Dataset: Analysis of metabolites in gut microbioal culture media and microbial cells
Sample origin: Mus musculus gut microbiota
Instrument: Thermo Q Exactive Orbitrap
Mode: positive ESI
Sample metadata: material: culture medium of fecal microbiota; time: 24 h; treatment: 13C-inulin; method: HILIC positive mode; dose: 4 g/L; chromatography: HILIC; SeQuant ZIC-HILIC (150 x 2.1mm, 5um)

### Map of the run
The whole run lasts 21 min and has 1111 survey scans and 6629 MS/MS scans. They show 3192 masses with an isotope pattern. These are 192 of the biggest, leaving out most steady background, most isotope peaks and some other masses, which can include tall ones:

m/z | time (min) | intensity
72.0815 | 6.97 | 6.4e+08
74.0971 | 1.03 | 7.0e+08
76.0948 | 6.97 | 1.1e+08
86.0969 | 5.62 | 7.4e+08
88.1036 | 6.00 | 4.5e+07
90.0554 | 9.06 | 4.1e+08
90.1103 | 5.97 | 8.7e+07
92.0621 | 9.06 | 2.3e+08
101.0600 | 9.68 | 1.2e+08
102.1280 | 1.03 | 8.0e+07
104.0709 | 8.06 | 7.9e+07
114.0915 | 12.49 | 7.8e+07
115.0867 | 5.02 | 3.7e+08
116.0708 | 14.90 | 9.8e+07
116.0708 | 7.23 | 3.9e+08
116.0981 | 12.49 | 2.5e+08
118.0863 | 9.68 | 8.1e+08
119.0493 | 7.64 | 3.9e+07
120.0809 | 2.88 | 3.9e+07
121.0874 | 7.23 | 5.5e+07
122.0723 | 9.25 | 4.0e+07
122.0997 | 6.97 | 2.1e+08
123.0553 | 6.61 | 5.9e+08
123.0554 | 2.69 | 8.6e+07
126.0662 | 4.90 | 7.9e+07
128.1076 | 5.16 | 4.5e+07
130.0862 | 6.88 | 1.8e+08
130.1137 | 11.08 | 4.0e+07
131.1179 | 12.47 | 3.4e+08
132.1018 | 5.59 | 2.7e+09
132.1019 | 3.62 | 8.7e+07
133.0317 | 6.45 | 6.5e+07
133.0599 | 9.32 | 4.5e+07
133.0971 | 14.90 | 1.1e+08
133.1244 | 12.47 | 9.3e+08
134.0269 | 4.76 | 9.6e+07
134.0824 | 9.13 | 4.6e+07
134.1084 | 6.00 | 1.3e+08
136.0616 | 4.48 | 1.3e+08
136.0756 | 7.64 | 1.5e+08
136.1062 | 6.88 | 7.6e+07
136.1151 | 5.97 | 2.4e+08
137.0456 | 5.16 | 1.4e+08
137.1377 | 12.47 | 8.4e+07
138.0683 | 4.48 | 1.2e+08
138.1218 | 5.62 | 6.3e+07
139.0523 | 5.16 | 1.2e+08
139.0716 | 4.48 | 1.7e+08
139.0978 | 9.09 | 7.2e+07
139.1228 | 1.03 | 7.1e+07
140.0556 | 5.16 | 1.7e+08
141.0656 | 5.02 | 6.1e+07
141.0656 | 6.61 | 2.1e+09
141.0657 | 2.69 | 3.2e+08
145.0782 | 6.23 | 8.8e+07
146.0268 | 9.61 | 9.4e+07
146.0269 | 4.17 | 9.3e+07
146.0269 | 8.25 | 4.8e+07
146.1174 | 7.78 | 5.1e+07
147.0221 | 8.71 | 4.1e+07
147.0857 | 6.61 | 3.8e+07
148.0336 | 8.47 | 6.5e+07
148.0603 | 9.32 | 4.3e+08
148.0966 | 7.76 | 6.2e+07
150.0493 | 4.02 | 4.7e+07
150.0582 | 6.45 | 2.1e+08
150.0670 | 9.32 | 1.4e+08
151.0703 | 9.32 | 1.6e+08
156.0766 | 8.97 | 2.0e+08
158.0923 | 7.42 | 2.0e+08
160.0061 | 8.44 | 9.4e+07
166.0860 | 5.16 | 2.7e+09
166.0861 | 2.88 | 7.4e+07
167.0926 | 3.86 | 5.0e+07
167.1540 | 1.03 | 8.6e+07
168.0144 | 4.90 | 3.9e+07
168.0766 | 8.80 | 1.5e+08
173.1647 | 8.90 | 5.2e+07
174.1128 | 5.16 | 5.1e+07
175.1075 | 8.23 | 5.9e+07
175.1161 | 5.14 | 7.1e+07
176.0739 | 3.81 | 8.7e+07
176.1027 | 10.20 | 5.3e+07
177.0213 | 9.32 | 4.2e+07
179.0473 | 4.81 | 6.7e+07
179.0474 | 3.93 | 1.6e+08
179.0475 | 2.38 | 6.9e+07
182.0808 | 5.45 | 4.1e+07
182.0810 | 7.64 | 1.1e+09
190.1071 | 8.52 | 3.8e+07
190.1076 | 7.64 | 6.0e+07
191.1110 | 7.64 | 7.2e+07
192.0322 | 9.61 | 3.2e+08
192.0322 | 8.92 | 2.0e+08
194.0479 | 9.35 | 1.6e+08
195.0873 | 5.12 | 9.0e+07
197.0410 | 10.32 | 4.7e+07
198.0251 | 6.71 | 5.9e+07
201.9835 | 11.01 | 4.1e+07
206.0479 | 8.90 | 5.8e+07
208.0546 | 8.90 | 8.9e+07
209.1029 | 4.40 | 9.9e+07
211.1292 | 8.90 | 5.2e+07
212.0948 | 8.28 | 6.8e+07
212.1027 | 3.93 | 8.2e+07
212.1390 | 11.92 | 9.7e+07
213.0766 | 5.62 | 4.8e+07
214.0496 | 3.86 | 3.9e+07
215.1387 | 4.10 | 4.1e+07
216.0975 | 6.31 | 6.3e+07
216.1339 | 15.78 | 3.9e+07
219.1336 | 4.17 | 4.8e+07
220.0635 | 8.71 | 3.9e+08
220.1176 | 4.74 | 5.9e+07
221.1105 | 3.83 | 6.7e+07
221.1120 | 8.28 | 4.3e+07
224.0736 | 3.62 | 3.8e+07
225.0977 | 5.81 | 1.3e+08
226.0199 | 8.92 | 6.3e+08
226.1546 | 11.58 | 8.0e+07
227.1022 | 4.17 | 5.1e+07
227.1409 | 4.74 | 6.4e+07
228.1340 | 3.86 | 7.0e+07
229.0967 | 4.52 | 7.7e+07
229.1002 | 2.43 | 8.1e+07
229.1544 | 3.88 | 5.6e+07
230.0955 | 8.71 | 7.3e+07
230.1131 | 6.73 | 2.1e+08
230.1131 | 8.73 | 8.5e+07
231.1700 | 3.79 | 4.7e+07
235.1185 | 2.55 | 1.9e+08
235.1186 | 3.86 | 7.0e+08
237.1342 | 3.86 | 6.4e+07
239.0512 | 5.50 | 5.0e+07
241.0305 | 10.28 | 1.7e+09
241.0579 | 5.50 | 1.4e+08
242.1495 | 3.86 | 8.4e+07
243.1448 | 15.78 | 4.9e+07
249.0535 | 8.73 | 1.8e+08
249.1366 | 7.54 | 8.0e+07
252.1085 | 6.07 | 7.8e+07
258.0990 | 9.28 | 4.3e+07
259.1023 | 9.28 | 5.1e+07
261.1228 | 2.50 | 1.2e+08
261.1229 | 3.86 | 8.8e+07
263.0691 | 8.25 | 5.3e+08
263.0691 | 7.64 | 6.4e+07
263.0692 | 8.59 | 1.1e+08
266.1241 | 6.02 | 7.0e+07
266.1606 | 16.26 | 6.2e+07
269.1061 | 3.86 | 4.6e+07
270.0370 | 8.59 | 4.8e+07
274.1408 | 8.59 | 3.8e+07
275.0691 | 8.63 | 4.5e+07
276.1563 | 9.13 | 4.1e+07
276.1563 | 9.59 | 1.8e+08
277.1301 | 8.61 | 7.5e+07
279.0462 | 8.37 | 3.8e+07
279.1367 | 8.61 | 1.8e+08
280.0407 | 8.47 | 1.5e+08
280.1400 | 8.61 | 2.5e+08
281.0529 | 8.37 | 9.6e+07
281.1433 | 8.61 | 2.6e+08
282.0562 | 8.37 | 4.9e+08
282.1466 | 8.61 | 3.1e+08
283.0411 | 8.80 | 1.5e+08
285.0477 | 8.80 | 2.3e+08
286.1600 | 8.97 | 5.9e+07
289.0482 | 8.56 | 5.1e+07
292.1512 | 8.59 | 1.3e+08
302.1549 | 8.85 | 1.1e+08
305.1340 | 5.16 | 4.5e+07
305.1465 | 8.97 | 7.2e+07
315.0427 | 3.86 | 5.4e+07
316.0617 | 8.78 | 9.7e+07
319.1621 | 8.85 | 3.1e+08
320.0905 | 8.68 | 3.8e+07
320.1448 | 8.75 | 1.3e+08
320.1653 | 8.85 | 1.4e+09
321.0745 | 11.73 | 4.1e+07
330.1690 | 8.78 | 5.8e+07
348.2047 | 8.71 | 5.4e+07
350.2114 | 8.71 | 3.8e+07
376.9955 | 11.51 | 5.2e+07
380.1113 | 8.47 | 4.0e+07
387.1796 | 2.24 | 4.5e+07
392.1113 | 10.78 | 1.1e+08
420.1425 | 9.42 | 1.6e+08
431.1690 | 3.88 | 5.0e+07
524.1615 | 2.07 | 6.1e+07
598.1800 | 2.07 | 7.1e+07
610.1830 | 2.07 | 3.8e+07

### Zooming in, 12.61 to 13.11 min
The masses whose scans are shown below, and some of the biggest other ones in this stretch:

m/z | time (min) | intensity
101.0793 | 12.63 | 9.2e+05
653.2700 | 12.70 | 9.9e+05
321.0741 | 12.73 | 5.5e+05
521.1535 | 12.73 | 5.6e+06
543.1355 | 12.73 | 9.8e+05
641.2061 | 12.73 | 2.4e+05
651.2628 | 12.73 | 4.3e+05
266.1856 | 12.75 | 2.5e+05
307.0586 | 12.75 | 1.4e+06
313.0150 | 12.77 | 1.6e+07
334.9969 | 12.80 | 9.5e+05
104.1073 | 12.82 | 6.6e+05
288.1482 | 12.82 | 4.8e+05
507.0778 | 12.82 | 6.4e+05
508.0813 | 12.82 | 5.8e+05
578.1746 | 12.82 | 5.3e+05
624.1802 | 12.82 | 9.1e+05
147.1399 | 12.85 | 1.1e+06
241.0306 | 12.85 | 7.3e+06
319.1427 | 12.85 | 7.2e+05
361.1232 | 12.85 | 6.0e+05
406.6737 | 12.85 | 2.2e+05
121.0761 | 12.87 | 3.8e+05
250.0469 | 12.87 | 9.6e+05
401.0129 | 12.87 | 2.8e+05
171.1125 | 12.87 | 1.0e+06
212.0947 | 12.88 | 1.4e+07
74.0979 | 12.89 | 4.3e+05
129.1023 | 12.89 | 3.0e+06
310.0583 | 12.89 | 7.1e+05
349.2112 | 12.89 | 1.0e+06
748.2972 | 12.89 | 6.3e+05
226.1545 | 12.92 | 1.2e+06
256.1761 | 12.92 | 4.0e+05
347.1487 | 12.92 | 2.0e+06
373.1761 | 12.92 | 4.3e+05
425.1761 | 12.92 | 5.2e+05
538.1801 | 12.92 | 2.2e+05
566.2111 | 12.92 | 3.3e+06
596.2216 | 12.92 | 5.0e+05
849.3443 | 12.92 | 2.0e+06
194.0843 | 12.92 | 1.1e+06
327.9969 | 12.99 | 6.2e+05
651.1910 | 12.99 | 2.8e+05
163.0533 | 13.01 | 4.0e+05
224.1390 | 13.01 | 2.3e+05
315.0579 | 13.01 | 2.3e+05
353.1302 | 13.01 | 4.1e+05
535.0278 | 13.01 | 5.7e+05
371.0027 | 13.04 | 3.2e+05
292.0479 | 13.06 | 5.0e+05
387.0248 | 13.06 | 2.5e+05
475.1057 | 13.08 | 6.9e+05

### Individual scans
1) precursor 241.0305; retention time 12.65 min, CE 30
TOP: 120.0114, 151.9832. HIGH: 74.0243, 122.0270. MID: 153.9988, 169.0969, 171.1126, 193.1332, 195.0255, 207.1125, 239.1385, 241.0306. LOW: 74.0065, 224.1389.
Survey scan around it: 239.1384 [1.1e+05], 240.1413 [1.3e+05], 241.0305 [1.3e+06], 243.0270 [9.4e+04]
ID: Putatively Cystine (C6H12N2O4S2, [M+H]+): NC(CSSCC(N)C(=O)O)C(=O)O Regioisomers cannot be ruled out by MS2. Belongs to Carboxylic acids and derivatives.
Peaks:
74.0065 = C2H4NS+
74.0243 = C2H4NO2+
120.0114 = C3H6NO2S+
122.0270 = C3H8NO2S+
151.9832 = C3H6NO2S2+ (loss of C3H7NO2)
153.9988 = C3H8NO2S2+ (loss of C3H5NO2)
195.0255 = C5H11N2O2S2+ (loss of CH2O2)
241.0306 = precursor

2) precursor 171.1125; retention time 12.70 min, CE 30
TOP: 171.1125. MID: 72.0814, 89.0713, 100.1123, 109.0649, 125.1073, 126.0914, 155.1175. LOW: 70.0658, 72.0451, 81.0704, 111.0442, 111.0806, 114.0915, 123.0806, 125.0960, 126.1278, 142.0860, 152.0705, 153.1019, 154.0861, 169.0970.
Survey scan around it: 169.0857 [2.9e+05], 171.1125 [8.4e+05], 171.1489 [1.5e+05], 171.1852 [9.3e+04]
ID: Composition C8H15N2O2+; not identified further.
Peaks:
70.0658 = C4H8N+
72.0451 = C3H6NO+ (loss of C5H9NO)
72.0814 = C4H10N+ (loss of C4H5NO2)
81.0704 = C6H9+ (loss of C2H6N2O2)
89.0713 = C3H9N2O+ (loss of C5H6O)
100.1123 = C6H14N+ (loss of C2HNO2)
109.0649 = C7H9O+ (loss of CH6N2O)
111.0442 = C6H7O2+ (loss of C2H8N2)
111.0806 = C7H11O+ (loss of CH4N2O)
114.0915 = C6H12NO+ (loss of C2H3NO)
125.1073 = C7H13N2+ (loss of CH2O2)
126.0914 = C7H12NO+ (loss of CH3NO)
142.0860 = C7H12NO2+ (loss of CH3N)
153.1019 = C8H13N2O+ (loss of H2O)
154.0861 = C8H12NO2+ (loss of NH3)
171.1125 = precursor

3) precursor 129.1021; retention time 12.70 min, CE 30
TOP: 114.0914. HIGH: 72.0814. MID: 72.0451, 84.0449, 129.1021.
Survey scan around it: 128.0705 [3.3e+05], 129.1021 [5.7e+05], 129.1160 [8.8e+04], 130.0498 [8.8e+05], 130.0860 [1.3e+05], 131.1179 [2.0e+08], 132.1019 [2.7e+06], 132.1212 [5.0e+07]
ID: C6H13N2O+; most likely C6H12N2O as [M+H]+. No structure assigned.

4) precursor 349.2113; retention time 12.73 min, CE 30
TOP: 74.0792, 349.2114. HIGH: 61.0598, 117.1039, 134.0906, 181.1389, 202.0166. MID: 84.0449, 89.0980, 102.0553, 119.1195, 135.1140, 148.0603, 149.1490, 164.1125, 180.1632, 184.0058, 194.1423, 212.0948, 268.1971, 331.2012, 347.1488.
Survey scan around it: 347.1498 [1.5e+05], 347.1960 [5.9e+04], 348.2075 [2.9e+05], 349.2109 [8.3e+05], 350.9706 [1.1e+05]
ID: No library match. Formula: undetermined. Losses from the precursor: H2O to 331.2012. Low-mass fragments fit 102.0553 C4H8NO2+, 84.0449 C4H6NO+.

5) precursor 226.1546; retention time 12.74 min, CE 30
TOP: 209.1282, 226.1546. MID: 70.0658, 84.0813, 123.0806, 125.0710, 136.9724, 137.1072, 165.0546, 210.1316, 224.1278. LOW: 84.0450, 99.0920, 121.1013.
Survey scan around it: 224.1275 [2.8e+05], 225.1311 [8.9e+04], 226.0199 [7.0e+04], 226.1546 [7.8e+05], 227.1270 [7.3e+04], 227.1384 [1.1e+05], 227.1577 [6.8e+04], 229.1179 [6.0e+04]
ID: C11H20N3O2+; most likely C11H19N3O2 as [M+H]+. No structure assigned.
Peaks:
70.0658 = C4H8N+
84.0450 = C4H6NO+
84.0813 = C5H10N+
99.0920 = C5H11N2+
121.1013 = C9H13+
123.0806 = C8H11O+
125.0710 = C6H9N2O+
137.1072 = C8H13N2+ (loss of C3H7NO2)
209.1282 = C11H17N2O2+ (loss of NH3)
226.1546 = precursor

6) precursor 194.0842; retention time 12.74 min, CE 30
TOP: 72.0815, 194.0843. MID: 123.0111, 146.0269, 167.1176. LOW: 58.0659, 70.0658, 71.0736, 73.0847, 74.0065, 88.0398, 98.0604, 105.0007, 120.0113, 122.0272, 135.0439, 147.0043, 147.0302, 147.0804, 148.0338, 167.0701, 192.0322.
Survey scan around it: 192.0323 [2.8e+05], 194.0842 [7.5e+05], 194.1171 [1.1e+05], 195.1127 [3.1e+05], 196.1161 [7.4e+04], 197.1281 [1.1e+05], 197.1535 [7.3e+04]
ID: Composition C7H16NO3S+; not identified further. Likely class: Organic sulfonic acids and derivatives.
Peaks:
58.0659 = C3H8N+
70.0658 = C4H8N+
72.0815 = C4H10N+
74.0065 = C2H4NS+
88.0398 = C3H6NO2+
98.0604 = C5H8NO+
105.0007 = C3H5O2S+ (loss of C4H11NO)
120.0113 = C3H6NO2S+ (loss of C4H10O)
122.0272 = C3H8NO2S+ (loss of C4H8O)
123.0111 = C3H7O3S+ (loss of C4H9N)
146.0269 = C5H8NO2S+
194.0843 = precursor
Structure candidates, most likely first:
C=C[N+](C)(C)CCCS(=O)(=O)O as [M]+ (in silico) 0.15
3-[2-hydroxypropyl(methyl)amino]propane-1-sulfonic acid, CC(O)CN(C)CCCS(=O)(=O)O as [M+H-H2O]+ 0.08
C[N+](C)(CCO)CCCS(=O)(=O)[O-] as [M+H-H2O]+ 0.06
other 0.71

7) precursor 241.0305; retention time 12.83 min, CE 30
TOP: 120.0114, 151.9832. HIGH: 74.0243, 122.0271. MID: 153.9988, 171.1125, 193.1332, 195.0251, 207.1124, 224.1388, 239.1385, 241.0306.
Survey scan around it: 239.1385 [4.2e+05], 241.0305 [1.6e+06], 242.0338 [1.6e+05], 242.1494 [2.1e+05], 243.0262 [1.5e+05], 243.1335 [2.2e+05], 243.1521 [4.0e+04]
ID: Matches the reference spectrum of Cystine. Formula C6H12N2O4S2, ion [M+H]+, structure NC(CSSCC(N)C(=O)O)C(=O)O. Class: Organic acids and derivatives / Carboxylic acids and derivatives.
Peaks:
74.0243 = C2H4NO2+
120.0114 = C3H6NO2S+
122.0271 = C3H8NO2S+
151.9832 = C3H6NO2S2+ (loss of C3H7NO2)
153.9988 = C3H8NO2S2+ (loss of C3H5NO2)
195.0251 = C5H11N2O2S2+ (loss of CH2O2)
241.0306 = precursor

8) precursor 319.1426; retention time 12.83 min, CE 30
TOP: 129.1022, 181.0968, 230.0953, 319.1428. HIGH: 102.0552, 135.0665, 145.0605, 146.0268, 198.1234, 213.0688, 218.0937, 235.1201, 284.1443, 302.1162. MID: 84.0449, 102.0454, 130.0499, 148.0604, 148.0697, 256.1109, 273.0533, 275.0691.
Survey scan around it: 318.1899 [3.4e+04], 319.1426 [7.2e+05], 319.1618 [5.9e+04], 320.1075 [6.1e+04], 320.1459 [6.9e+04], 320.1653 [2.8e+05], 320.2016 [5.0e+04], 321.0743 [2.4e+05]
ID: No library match. Ranked ion formulas (unconfirmed): C12H23N4O4S+ 0.84. If right, neutral C12H22N4O4S, [M+H]+. If C12H23N4O4S+: fragment formulas: 302.1162 C12H20N3O4S+, 256.1109 C11H18N3O2S+, 235.1201 C11H15N4O2+, 230.0953 C9H16N3O2S+, 213.0688 C9H13N2O2S+, 198.1234 C9H16N3O2+, 181.0968 C9H13N2O2+, 148.0604 C5H10NO4+, 146.0268 C5H8NO2S+, 145.0605 C5H9N2O3+, 135.0665 C6H7N4+, 130.0499 C5H8NO3+, 129.1022 C6H13N2O+, 102.0552 C4H8NO2+, 84.0449 C4H6NO+. Losses from the precursor: NH3 to 302.1162.

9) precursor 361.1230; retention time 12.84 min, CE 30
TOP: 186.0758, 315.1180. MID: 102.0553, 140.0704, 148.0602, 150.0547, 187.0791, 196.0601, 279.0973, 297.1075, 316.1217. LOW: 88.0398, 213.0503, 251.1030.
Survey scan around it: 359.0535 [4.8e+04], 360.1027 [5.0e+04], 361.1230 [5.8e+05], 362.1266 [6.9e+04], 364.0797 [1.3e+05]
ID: Best ion formula, uncertain: C14H21N2O9+.
Peaks:
88.0398 = C3H6NO2+
102.0553 = C4H8NO2+
140.0704 = C7H10NO2+
148.0602 = C5H10NO4+
150.0547 = C8H8NO2+
186.0758 = C8H12NO4+
196.0601 = C9H10NO4+
213.0503 = C8H9N2O5+
251.1030 = C12H15N2O4+
279.0973 = C13H15N2O5+
297.1075 = C13H17N2O6+ (loss of CH2O2 + H2O)
315.1180 = C13H19N2O7+ (loss of CH2O2)

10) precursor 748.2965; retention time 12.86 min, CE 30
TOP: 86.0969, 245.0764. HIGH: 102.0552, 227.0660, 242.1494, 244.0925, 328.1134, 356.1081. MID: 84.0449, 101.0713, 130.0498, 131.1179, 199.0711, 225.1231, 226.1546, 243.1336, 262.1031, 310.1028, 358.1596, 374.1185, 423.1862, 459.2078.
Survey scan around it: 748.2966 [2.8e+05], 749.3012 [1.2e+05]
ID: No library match. Formula: undetermined. Low-mass fragments fit 131.1179 C6H15N2O+, 130.0498 C5H8NO3+, 102.0552 C4H8NO2+, 101.0713 C4H9N2O+, 86.0969 C5H12N+, 84.0449 C4H6NO+. Possible markers: 86.0969 (leucine or isoleucine immonium), 84.0449 (glutamate or glutamine fragment).

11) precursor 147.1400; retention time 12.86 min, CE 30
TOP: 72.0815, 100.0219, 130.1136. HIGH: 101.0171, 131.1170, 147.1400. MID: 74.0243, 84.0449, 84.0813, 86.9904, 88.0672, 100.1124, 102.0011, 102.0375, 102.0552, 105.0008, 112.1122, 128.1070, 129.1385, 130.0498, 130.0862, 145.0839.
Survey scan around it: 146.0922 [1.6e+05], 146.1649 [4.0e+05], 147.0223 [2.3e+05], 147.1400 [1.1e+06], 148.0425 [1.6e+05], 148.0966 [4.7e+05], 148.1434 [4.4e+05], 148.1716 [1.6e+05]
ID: Composition C7H17N2O+; not identified further. What was isolated is the M+2 isotope of that ion.

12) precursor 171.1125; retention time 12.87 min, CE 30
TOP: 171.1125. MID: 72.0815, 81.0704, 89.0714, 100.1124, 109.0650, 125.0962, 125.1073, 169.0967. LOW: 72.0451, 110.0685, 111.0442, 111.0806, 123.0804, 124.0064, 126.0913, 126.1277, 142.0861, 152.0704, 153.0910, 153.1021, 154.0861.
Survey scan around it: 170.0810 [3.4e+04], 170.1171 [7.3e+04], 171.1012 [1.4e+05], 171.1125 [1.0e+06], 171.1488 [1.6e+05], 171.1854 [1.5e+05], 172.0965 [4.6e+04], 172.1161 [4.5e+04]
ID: Composition C8H15N2O2+; not identified further.
Peaks:
72.0451 = C3H6NO+ (loss of C5H9NO)
72.0815 = C4H10N+ (loss of C4H5NO2)
81.0704 = C6H9+ (loss of C2H6N2O2)
89.0714 = C3H9N2O+ (loss of C5H6O)
100.1124 = C6H14N+ (loss of C2HNO2)
109.0650 = C7H9O+ (loss of CH6N2O)
111.0442 = C6H7O2+ (loss of C2H8N2)
111.0806 = C7H11O+ (loss of CH4N2O)
125.1073 = C7H13N2+ (loss of CH2O2)
126.0913 = C7H12NO+ (loss of CH3NO)
142.0861 = C7H12NO2+ (loss of CH3N)
153.1021 = C8H13N2O+ (loss of H2O)
154.0861 = C8H12NO2+ (loss of NH3)
171.1125 = precursor

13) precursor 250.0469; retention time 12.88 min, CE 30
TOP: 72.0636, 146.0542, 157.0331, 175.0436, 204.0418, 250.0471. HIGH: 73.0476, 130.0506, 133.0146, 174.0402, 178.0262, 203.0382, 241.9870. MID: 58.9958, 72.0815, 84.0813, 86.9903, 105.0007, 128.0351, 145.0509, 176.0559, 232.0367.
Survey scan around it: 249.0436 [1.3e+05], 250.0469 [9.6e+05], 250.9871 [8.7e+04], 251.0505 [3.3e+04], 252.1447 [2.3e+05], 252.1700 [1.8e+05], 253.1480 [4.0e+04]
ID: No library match. Formula: undetermined. Losses from the precursor: H2O to 232.0367, CH2O2 to 204.0418. Low-mass fragments fit 145.0509 C7H5N4+, 130.0506 C5H8NO3+, 84.0813 C5H10N+, 72.0815 C4H10N+.

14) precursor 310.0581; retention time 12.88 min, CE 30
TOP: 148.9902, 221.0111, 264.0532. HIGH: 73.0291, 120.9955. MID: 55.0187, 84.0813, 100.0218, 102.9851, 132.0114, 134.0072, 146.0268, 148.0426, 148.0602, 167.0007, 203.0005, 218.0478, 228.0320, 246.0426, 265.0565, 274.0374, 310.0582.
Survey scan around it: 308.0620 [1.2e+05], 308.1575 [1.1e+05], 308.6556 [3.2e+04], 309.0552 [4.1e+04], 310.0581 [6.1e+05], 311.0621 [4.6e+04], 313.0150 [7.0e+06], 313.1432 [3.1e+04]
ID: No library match. Ranked ion formulas (unconfirmed): C10H16NO8S+ 0.53; C12H13N3O5P+ 0.11. If C10H16NO8S+: assigned ions: 274.0374 C10H12NO6S+, 264.0532 C9H14NO6S+, 246.0426 C9H12NO5S+, 228.0320 C9H10NO4S+, 221.0111 C7H9O6S+, 218.0478 C8H12NO4S+, 203.0005 C7H7O5S+, 167.0007 C4H7O5S+, 148.9902 C4H5O4S+, 148.0602 C5H10NO4+, 148.0426 C5H10NO2S+, 146.0268 C5H8NO2S+, 132.0114 C4H6NO2S+, 120.9955 C3H5O3S+, 102.9851 C3H3O2S+, 100.0218 C4H6NS+, 84.0813 C5H10N+, 73.0291 C3H5O2+, 55.0187 C3H3O+. Losses from the precursor: 2 H2O to 274.0374, CH2O2 to 264.0532, CH2O2 + H2O to 246.0426.

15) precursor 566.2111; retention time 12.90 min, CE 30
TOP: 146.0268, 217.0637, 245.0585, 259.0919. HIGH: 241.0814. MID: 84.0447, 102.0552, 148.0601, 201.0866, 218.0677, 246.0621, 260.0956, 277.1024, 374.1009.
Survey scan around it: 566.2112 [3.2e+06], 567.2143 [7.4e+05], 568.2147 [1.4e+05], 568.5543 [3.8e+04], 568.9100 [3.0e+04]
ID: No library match. Formula: undetermined. Low-mass fragments fit 102.0552 C4H8NO2+, 84.0447 C4H6NO+.

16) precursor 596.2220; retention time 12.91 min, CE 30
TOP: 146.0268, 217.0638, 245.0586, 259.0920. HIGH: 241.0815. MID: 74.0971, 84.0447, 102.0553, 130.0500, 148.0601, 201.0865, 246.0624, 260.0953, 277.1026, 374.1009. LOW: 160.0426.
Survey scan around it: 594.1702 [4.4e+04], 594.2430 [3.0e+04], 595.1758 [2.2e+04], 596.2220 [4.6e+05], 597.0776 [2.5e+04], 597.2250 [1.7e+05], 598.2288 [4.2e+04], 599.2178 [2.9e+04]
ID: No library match. Formula: undetermined. Low-mass fragments fit 130.0500 C5H8NO3+, 102.0553 C4H8NO2+, 84.0447 C4H6NO+, 74.0971 C4H12N+.

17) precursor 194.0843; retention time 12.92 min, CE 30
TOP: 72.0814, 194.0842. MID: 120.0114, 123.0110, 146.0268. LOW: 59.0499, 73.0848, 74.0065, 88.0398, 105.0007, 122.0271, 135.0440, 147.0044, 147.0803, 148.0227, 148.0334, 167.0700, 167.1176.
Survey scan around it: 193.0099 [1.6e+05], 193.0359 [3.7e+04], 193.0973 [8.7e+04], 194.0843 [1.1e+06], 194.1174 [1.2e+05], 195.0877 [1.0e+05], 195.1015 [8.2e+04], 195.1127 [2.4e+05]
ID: Best ion formula, uncertain: C7H16NO3S+.
Peaks:
59.0499 = C3H7O+
72.0814 = C4H10N+
74.0065 = C2H4NS+
88.0398 = C3H6NO2+
105.0007 = C3H5O2S+ (loss of C4H11NO)
120.0114 = C3H6NO2S+ (loss of C4H10O)
122.0271 = C3H8NO2S+ (loss of C4H8O)
123.0110 = C3H7O3S+ (loss of C4H9N)
146.0268 = C5H8NO2S+
194.0842 = precursor

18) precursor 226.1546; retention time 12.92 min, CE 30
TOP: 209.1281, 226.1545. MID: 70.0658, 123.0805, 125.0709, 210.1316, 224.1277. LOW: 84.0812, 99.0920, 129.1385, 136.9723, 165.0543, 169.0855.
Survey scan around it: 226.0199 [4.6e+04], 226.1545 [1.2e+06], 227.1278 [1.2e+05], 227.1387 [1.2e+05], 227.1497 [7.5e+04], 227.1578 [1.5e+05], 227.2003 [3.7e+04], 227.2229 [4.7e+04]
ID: C11H20N3O2+; most likely C11H19N3O2 as [M+H]+. No structure assigned.
Peaks:
70.0658 = C4H8N+
84.0812 = C5H10N+
99.0920 = C5H11N2+
123.0805 = C8H11O+
125.0709 = C6H9N2O+
129.1385 = C7H17N2+ (loss of C4H3NO2)
209.1281 = C11H17N2O2+ (loss of NH3)
226.1545 = precursor

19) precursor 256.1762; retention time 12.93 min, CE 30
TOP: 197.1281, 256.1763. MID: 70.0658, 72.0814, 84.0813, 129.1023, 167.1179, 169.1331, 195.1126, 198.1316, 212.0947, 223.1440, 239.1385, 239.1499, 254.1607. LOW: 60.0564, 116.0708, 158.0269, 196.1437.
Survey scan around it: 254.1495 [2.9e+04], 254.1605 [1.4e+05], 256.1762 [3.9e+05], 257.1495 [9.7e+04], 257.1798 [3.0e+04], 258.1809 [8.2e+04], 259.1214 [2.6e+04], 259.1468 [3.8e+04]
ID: Best ion formula, uncertain: C11H22N5O2+. The call may need more than this one scan.
Peaks:
70.0658 = C4H8N+
72.0814 = C4H10N+
84.0813 = C5H10N+
116.0708 = C5H10NO2+
129.1023 = C6H13N2O+
167.1179 = C9H15N2O+ (loss of C2H7N3O)
169.1331 = C9H17N2O+ (loss of C2H5N3O)
195.1126 = C10H15N2O2+ (loss of CH7N3)
196.1437 = C10H18N3O+ (loss of CH4N2O)
197.1281 = C10H17N2O2+ (loss of CH5N3)
239.1499 = C11H19N4O2+ (loss of NH3)
256.1763 = precursor
Structure candidates for C11H21N5O2 [M+H]+, most likely first:
NC(N)=NCCCCNC(=O)C1CCCN1C=O 0.24
other 0.76

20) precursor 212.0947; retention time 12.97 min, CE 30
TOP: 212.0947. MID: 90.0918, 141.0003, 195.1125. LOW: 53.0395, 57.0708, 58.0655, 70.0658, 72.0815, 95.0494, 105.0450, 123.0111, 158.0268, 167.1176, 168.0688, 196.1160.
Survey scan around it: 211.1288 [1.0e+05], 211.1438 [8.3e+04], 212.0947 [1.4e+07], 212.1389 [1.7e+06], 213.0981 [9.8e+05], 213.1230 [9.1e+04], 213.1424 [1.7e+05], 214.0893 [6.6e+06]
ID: Best ion formula, uncertain: C7H18NO4S+.

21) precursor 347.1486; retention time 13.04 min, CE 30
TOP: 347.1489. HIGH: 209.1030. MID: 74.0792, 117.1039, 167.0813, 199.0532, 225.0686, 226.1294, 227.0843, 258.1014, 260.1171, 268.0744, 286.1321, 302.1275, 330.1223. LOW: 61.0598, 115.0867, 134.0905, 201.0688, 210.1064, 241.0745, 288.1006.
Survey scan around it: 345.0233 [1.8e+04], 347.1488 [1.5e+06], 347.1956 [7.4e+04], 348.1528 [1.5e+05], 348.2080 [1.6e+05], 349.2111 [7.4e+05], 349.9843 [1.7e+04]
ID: C12H23N6O4S+; most likely C12H22N6O4S as [M+H]+. No structure assigned.
Peaks:
115.0867 = C5H11N2O+
167.0813 = C8H11N2O2+
199.0532 = C8H11N2O2S+
201.0688 = C8H13N2O2S+
209.1030 = C9H13N4O2+
225.0686 = C10H13N2O2S+
226.1294 = C9H16N5O2+
227.0843 = C10H15N2O2S+
258.1014 = C9H16N5O2S+ (loss of C3H7NO2)
260.1171 = C9H18N5O2S+ (loss of C3H5NO2)
268.0744 = C11H14N3O3S+
288.1006 = C11H18N3O4S+ (loss of CH5N3)
302.1275 = C11H20N5O3S+ (loss of CH3NO)
330.1223 = C12H20N5O4S+ (loss of NH3)
347.1489 = precursor

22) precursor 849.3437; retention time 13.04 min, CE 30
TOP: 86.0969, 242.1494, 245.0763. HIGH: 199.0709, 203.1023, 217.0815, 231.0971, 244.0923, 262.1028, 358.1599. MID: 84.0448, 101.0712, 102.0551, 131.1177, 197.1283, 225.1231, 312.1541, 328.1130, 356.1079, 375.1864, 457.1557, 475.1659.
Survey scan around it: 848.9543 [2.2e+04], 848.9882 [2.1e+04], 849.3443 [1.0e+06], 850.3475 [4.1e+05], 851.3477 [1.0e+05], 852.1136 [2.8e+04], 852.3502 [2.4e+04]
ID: C33H53N8O18+; most likely C33H52N8O18 as [M+H]+. No structure assigned.
Peaks:
84.0448 = C4H6NO+
86.0969 = C5H12N+
101.0712 = C4H9N2O+
102.0551 = C4H8NO2+
131.1177 = C6H15N2O+
197.1283 = C10H17N2O2+
199.0709 = C8H11N2O4+
203.1023 = C8H15N2O4+
217.0815 = C8H13N2O5+
225.1231 = C11H17N2O3+
231.0971 = C9H15N2O5+
242.1494 = C11H20N3O3+
244.0923 = C9H14N3O5+
245.0763 = C9H13N2O6+
262.1028 = C9H16N3O6+

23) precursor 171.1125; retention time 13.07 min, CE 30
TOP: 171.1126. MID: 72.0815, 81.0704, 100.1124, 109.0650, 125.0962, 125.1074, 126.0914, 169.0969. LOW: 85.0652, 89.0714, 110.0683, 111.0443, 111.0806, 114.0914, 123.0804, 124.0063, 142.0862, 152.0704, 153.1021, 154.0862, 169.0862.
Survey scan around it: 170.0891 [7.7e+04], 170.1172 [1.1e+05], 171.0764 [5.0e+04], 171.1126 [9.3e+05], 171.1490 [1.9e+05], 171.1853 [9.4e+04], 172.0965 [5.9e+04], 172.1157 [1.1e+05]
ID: C8H15N2O2+; most likely C8H14N2O2 as [M+H]+. No structure assigned.
Peaks:
72.0815 = C4H10N+ (loss of C4H5NO2)
81.0704 = C6H9+ (loss of C2H6N2O2)
85.0652 = C5H9O+ (loss of C3H6N2O)
89.0714 = C3H9N2O+ (loss of C5H6O)
100.1124 = C6H14N+ (loss of C2HNO2)
109.0650 = C7H9O+ (loss of CH6N2O)
111.0443 = C6H7O2+ (loss of C2H8N2)
111.0806 = C7H11O+ (loss of CH4N2O)
114.0914 = C6H12NO+ (loss of C2H3NO)
125.1074 = C7H13N2+ (loss of CH2O2)
126.0914 = C7H12NO+ (loss of CH3NO)
142.0862 = C7H12NO2+ (loss of CH3N)
153.1021 = C8H13N2O+ (loss of H2O)
154.0862 = C8H12NO2+ (loss of NH3)
171.1126 = precursor
Structure candidates for C8H14N2O2 [M+H]+, most likely first:
2-methyl-5-propan-2-yl-2,5-dihydropyrazine-3,6-diol, CC1N=C(O)C(C(C)C)N=C1O 0.16
1,5-diazecane-2,6-dione, O=C1CCCCNC(=O)CCN1 0.03
other 0.81

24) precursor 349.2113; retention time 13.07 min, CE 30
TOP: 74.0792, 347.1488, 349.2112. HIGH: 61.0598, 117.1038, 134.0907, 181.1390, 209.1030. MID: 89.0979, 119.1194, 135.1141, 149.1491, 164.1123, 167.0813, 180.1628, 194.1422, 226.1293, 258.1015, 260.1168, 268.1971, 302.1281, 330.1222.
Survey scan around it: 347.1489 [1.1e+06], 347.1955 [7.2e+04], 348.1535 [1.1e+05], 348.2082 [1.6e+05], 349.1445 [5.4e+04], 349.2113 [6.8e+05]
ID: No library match. Formula: undetermined.

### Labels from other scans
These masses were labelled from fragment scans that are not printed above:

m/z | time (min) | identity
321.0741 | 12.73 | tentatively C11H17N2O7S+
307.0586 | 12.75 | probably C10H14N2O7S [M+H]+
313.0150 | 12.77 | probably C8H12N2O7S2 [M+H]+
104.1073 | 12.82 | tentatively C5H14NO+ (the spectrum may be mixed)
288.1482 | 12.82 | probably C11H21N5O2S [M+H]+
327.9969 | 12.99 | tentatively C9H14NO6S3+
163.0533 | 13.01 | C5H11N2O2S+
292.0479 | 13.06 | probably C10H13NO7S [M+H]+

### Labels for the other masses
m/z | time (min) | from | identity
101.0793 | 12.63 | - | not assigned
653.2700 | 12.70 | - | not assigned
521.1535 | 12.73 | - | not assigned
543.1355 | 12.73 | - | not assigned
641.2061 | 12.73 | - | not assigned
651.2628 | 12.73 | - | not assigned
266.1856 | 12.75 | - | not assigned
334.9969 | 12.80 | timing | probably [M+Na]+ of the molecule that gives 313.0150 (C8H12N2O7S2)
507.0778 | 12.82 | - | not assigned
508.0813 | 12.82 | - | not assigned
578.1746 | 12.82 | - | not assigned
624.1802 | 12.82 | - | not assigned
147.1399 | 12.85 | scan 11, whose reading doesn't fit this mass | not assigned
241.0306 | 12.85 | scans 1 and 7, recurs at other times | putatively Cystine, C6H12N2O4S2 [M+H]+ (perhaps background, or a peak's tail)
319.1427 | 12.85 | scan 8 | not assigned
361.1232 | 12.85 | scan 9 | tentatively C14H21N2O9+
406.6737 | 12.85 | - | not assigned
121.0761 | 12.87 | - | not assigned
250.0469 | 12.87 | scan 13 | not assigned
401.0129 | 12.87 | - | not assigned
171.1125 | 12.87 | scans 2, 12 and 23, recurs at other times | probably C8H14N2O2 [M+H]+ (perhaps background, or a peak's tail)
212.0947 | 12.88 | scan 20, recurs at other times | tentatively C7H18NO4S+ (perhaps background, or a peak's tail)
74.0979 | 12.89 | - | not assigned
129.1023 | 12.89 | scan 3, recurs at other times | probably C6H12N2O [M+H]+ (perhaps background, or a peak's tail)
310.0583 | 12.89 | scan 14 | not assigned
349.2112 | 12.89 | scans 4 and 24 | not assigned
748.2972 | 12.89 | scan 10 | not assigned
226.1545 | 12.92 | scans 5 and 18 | probably C11H19N3O2 [M+H]+
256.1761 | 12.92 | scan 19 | tentatively C11H22N5O2+
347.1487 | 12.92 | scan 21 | probably C12H22N6O4S [M+H]+
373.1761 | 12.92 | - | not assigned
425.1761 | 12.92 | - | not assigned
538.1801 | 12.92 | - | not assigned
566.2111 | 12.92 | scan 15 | not assigned
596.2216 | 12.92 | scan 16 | not assigned
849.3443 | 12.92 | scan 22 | probably C33H52N8O18 [M+H]+
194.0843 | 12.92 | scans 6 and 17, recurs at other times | C7H16NO3S+ (perhaps background, or a peak's tail)
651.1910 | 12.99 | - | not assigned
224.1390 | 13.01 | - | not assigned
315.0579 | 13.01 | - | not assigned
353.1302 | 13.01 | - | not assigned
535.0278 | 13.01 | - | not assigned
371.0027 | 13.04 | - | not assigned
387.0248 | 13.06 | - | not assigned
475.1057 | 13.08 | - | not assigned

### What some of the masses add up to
- At 12.77 min, 2 masses probably come from one molecule, C8H12N2O7S2: 313.0150 [M+H]+ and 334.9969 [M+Na]+.